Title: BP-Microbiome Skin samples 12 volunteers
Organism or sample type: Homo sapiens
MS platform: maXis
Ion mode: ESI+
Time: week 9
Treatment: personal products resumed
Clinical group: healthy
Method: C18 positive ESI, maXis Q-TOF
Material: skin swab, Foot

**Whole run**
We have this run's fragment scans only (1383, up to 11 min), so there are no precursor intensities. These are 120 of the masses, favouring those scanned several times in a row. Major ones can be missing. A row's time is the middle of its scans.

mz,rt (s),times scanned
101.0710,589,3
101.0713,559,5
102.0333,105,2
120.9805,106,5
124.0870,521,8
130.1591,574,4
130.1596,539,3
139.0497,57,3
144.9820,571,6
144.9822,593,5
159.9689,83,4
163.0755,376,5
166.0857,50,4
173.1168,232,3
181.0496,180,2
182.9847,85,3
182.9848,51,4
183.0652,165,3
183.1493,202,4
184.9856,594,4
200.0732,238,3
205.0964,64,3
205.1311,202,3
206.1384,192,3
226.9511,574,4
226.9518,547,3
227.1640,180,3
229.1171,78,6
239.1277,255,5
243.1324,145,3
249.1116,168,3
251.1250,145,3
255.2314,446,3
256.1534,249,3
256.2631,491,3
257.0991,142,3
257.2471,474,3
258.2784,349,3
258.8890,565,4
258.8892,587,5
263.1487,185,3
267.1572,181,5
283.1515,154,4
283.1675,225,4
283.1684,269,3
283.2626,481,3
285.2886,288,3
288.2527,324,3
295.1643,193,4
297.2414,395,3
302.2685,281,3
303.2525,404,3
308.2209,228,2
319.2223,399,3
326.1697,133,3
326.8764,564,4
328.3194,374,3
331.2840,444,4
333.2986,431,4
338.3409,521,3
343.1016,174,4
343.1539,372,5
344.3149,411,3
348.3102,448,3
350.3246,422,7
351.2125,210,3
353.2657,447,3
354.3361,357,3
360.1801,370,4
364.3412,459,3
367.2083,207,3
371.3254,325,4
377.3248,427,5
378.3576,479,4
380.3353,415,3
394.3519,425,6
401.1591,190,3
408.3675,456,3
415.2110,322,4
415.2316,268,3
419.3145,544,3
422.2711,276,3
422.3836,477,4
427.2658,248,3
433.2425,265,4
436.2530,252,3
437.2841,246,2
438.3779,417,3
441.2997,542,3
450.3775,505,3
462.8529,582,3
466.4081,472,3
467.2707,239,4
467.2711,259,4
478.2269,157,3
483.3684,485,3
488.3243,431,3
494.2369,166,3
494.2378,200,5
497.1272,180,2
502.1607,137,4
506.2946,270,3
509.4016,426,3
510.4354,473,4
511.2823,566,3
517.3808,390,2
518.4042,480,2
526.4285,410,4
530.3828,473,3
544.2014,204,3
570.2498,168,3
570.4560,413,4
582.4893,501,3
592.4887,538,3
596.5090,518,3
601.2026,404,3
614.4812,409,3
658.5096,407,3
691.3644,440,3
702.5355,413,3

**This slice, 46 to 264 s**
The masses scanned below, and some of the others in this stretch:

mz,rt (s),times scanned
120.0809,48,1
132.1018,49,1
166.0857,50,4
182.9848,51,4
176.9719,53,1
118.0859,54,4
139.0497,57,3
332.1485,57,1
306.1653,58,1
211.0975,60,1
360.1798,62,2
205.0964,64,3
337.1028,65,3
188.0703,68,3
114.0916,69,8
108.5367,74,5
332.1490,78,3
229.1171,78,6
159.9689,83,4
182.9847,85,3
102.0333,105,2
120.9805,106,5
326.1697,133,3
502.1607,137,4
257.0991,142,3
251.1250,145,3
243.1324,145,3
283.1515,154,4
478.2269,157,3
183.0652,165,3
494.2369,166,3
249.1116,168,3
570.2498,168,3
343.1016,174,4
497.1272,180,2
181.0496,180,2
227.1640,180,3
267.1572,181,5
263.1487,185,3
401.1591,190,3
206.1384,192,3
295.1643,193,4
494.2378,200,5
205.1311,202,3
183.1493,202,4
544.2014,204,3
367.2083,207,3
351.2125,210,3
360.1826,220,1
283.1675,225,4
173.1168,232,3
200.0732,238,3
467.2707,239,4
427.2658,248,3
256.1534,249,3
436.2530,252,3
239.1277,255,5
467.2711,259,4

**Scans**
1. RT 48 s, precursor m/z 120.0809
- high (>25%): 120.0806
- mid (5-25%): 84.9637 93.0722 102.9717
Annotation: Ion formula C8H10N+; adduct and structure open. This scan alone may not settle the call.

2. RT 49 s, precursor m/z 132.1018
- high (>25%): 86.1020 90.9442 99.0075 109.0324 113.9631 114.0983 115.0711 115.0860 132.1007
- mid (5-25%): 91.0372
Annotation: Ion formula probably C6H14NO2+. Some main peaks are unassigned, so the spectrum may be mixed.

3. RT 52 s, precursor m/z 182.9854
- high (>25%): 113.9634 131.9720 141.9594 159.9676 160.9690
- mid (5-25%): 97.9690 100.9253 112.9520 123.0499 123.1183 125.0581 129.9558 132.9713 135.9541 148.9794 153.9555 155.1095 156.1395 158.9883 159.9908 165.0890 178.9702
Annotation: Likely inorganic or metal-containing ion. This scan alone may not settle the call. Estimated probability 0.78.

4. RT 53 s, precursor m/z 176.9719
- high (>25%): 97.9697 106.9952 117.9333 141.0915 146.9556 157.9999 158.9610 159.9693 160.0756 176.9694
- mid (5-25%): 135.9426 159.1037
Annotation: [M+H]+ of CH6O6P2; best candidate, uncertain: Medronic acid, O=P(O)(O)CP(=O)(O)O. Some main peaks are unassigned, so the spectrum may be mixed.

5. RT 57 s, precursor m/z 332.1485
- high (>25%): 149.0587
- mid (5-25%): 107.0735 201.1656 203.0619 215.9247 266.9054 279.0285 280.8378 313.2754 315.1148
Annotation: Ion C18H22NO5+, likely [M+NH4]+ of C18H18O5; structure open. This scan alone may not settle the call. Estimated probability 0.71.
Structure candidates for C18H18O5 [M+NH4]+, most likely first: Diethylene glycol dibenzoate, O=C(OCCOCCOC(=O)c1ccccc1)c1ccccc1, p=0.32 | not listed, p=0.68
Peak formulas, by exact mass: 149.0587: C9H9O2+

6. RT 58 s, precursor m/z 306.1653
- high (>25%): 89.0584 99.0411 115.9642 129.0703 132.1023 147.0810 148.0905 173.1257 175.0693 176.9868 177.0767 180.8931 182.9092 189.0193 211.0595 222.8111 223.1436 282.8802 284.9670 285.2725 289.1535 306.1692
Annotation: Low-mass fragments fit 129.0703 C10H9+, 89.0584 C4H9O2+.

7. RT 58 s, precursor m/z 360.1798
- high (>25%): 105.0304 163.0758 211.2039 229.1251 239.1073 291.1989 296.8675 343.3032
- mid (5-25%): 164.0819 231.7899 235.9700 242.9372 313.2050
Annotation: Ion formula probably C20H26NO5+. This scan alone may not settle the call. Some main peaks are unassigned, so the spectrum may be mixed.

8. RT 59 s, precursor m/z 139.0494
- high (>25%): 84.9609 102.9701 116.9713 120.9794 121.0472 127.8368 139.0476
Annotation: Ion formula probably C6H7N2O2+. Some main peaks are unassigned, so the spectrum may be mixed.

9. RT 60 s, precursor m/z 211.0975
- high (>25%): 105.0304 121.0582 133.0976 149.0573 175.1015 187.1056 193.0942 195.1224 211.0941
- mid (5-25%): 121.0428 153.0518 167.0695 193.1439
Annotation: Ion formula probably C11H15O4+. This scan alone may not settle the call. Some main peaks are unassigned, so the spectrum may be mixed.

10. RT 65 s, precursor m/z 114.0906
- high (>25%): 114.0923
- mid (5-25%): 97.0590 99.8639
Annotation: Ion formula probably C6H12NO+. This scan alone may not settle the call.

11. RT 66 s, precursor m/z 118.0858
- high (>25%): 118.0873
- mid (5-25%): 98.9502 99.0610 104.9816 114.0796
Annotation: Ion formula probably C5H12NO2+. This scan alone may not settle the call.

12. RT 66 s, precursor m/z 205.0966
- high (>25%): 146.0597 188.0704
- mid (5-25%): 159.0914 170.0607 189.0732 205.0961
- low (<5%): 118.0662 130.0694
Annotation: [M+H]+ of C11H12N2O2, probably Tryptophan, NC(Cc1c[nH]c2ccccc12)C(=O)O. Estimated probability 0.72. Likely class: Indoles and derivatives. This scan alone may not settle the call.
Structure candidates for C11H12N2O2 [M+H]+, most likely first: Tryptophan, NC(Cc1c[nH]c2ccccc12)C(=O)O, p=0.72 | not listed, p=0.28
Peak formulas, by exact mass: 118.0662: C8H8N+ (*c1c[nH]c2ccccc12) | 146.0597: C9H8NO+ (loss of C2H5NO) | 159.0914: C10H11N2+ tryptophan immonium | 170.0607: C11H8NO+ (loss of H2O + NH3) | 188.0704: C11H10NO2+ (loss of NH3) | 205.0961: C11H13N2O2+ (precursor)

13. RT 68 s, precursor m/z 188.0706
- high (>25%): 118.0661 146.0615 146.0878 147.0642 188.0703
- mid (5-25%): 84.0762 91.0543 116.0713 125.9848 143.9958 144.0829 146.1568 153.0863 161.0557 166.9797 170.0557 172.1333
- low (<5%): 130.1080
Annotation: Elutes with scan 12, and together they fit one molecule, C11H12N2O2, as [M+H]+ there and [M+H-NH3]+ here. The ion is then C11H10NO2+.

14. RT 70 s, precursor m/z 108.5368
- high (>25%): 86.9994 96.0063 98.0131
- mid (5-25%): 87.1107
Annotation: Likely inorganic or metal-containing ion. This scan alone may not settle the call. Estimated probability 0.70.

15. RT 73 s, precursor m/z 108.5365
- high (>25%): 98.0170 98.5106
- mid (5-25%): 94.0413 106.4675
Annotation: Likely inorganic or metal-containing ion. This scan alone may not settle the call. Estimated probability 0.61.

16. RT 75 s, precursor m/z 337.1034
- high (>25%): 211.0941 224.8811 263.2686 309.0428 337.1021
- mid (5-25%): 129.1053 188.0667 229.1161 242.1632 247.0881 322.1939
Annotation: Ion formula probably C18H18NaO5+. Another ion of the same compound would help confirm this. Some main peaks are unassigned, so the spectrum may be mixed.

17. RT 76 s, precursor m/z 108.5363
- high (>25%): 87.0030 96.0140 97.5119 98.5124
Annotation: Likely inorganic or metal-containing ion. This scan alone may not settle the call. Estimated probability 0.73.

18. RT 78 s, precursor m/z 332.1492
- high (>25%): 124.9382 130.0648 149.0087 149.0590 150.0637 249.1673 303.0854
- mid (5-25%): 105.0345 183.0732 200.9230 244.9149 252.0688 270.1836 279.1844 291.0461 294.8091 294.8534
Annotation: Ion formula probably C18H22NO5+. This scan alone may not settle the call. Some main peaks are unassigned, so the spectrum may be mixed.

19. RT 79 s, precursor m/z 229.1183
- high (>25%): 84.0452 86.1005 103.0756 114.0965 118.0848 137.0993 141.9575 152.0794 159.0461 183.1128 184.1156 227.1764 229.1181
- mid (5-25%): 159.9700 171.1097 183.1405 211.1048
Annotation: Tentatively Pyroglutamylvaline, CC(C)C(NC(=O)C1CCC(=O)N1)C(=O)O or a related isomer (C10H16N2O4, [M+H]+).

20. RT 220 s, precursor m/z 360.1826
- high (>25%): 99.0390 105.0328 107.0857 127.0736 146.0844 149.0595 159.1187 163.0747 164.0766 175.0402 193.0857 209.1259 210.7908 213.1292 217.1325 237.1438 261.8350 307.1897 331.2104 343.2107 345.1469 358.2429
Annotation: Low-mass fragments fit 107.0857 C8H11+.

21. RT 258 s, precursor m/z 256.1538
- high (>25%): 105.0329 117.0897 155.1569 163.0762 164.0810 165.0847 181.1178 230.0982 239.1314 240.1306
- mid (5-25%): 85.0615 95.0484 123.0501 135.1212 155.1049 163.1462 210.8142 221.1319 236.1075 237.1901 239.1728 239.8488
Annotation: Ion formula probably C13H22NO4+. This scan alone may not settle the call. Some main peaks are unassigned, so the spectrum may be mixed.

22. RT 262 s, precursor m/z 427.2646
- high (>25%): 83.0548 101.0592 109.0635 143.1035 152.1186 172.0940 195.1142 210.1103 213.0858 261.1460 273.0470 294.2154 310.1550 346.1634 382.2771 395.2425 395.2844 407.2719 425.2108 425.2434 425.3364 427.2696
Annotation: No annotation.

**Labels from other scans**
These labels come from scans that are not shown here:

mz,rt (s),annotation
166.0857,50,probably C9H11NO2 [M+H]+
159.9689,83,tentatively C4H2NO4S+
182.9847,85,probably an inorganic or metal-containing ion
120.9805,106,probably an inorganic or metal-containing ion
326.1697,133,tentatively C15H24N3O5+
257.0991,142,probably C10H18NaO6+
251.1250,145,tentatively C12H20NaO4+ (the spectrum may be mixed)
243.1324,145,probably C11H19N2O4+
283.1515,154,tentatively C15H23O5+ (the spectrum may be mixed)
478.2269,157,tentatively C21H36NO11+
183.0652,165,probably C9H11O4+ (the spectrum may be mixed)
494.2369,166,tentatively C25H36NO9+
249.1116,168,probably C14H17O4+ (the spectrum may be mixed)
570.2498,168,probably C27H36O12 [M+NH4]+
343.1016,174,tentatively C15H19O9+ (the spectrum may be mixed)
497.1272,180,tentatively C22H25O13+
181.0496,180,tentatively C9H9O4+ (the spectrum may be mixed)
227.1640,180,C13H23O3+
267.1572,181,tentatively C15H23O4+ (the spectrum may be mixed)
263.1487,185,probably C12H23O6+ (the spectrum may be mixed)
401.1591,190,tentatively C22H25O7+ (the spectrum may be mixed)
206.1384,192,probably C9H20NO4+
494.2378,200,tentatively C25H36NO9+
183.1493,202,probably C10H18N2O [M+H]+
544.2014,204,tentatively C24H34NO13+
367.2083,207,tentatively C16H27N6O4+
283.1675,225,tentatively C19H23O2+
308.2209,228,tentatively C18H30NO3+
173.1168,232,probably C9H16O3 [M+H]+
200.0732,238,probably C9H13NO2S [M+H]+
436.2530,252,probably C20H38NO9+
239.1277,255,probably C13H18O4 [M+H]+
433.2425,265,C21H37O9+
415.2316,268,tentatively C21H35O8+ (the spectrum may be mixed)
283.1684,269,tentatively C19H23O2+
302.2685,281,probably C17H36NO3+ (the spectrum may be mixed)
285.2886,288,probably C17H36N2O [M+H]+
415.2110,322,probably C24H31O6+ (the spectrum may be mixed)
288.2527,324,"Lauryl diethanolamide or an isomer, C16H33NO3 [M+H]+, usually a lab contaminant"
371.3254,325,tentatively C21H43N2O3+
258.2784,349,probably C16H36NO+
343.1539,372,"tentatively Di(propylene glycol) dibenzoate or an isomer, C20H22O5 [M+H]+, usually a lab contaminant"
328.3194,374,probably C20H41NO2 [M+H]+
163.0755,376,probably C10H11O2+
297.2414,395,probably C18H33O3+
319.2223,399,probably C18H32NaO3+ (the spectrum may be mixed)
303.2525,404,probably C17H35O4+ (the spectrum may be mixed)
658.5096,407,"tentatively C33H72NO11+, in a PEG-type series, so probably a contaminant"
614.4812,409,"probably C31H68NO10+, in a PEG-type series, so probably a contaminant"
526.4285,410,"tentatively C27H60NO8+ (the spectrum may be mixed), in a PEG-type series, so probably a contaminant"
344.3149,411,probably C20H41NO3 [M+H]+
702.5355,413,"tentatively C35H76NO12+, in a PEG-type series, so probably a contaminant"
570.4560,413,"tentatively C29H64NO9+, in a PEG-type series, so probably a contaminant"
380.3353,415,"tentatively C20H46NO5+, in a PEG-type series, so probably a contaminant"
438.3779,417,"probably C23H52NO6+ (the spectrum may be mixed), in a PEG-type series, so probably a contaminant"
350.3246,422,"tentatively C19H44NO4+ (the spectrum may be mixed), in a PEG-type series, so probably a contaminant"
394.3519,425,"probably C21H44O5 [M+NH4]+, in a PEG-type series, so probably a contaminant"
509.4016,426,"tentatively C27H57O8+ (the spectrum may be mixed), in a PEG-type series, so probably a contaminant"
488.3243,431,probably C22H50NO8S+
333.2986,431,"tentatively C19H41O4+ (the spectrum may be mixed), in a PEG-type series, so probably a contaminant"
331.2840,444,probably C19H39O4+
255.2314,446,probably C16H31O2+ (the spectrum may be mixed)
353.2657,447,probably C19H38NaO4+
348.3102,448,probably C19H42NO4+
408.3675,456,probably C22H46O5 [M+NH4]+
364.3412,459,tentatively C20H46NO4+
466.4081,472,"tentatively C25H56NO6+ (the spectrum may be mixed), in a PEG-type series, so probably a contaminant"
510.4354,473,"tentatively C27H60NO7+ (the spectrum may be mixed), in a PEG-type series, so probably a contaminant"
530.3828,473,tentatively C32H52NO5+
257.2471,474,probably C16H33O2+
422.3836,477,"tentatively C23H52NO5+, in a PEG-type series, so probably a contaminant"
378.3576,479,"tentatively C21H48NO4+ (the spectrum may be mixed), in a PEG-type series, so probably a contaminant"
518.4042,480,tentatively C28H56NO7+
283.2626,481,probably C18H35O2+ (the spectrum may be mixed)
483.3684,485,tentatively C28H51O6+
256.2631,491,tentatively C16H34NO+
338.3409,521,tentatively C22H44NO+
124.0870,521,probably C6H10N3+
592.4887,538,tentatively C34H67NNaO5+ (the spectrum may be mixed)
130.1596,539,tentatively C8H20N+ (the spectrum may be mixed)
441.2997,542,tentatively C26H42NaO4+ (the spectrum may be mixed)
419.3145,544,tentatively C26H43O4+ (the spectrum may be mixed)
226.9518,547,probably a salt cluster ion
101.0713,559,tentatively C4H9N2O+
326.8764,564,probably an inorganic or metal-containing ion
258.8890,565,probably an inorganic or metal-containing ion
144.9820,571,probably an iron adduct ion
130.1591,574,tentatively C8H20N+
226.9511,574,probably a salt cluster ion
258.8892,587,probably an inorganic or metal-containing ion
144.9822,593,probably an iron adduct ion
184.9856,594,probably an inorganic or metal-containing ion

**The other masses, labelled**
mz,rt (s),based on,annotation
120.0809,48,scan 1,probably C8H10N+
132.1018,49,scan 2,tentatively C6H14NO2+ (the spectrum may be mixed)
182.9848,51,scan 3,probably an inorganic or metal-containing ion
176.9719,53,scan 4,"tentatively Medronic acid, CH6O6P2 [M+H]+ (the spectrum may be mixed)"
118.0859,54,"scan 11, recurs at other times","tentatively C5H12NO2+ (perhaps background, or a peak's tail)"
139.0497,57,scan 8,tentatively C6H7N2O2+ (the spectrum may be mixed)
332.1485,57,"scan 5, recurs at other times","probably C18H18O5 [M+NH4]+ (perhaps background, or a peak's tail)"
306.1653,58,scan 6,unknown
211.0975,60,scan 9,tentatively C11H15O4+ (the spectrum may be mixed)
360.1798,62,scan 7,tentatively C20H26NO5+ (the spectrum may be mixed)
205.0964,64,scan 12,"likely Tryptophan, C11H12N2O2 [M+H]+"
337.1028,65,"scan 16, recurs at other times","tentatively C18H18NaO5+ (the spectrum may be mixed) (perhaps background, or a peak's tail)"
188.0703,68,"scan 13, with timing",probably [M+H-NH3]+ of the molecule that gives 205.0964 (likely Tryptophan)
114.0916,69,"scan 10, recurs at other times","tentatively C6H12NO+ (perhaps background, or a peak's tail)"
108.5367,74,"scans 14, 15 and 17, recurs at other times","probably an inorganic or metal-containing ion (perhaps background, or a peak's tail)"
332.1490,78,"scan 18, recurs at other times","tentatively C18H22NO5+ (the spectrum may be mixed) (perhaps background, or a peak's tail)"
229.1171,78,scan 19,"tentatively Pyroglutamylvaline or an isomer, C10H16N2O4 [M+H]+"
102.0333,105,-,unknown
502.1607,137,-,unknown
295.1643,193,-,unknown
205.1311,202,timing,probably [M+Na]+ of the molecule that gives 183.1493 (C10H18N2O)
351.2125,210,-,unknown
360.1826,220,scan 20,unknown
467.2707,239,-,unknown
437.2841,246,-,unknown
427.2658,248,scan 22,unknown
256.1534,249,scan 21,tentatively C13H22NO4+ (the spectrum may be mixed)
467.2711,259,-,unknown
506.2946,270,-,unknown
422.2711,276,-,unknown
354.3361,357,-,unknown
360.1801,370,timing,"probably [M+NH4]+ of the molecule that gives 343.1539 (tentatively Di(propylene glycol) dibenzoate or an isomer), usually a lab contaminant"
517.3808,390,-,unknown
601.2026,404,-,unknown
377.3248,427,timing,"probably [M+H]+ of the molecule that gives 394.3519 (C21H44O5), in a PEG-type series, so probably a contaminant"
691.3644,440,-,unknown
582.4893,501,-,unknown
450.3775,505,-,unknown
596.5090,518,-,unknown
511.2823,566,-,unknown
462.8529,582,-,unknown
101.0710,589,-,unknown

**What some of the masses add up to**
- At 64 s, 2 masses probably come from one molecule, likely Tryptophan (C11H12N2O2): 205.0964 [M+H]+ and 188.0703 [M+H-NH3]+.
- At 202 s, 2 masses probably come from one molecule, C10H18N2O: 183.1493 [M+H]+ and 205.1311 [M+Na]+.
- At 372 s, 2 masses probably come from one molecule, tentatively Di(propylene glycol) dibenzoate or an isomer (C20H22O5), usually a lab contaminant: 343.1539 [M+H]+ and 360.1801 [M+NH4]+.
- At 425 s, 2 masses probably come from one molecule, C21H44O5, in a PEG-type series, so probably a contaminant: 394.3519 [M+NH4]+ and 377.3248 [M+H]+.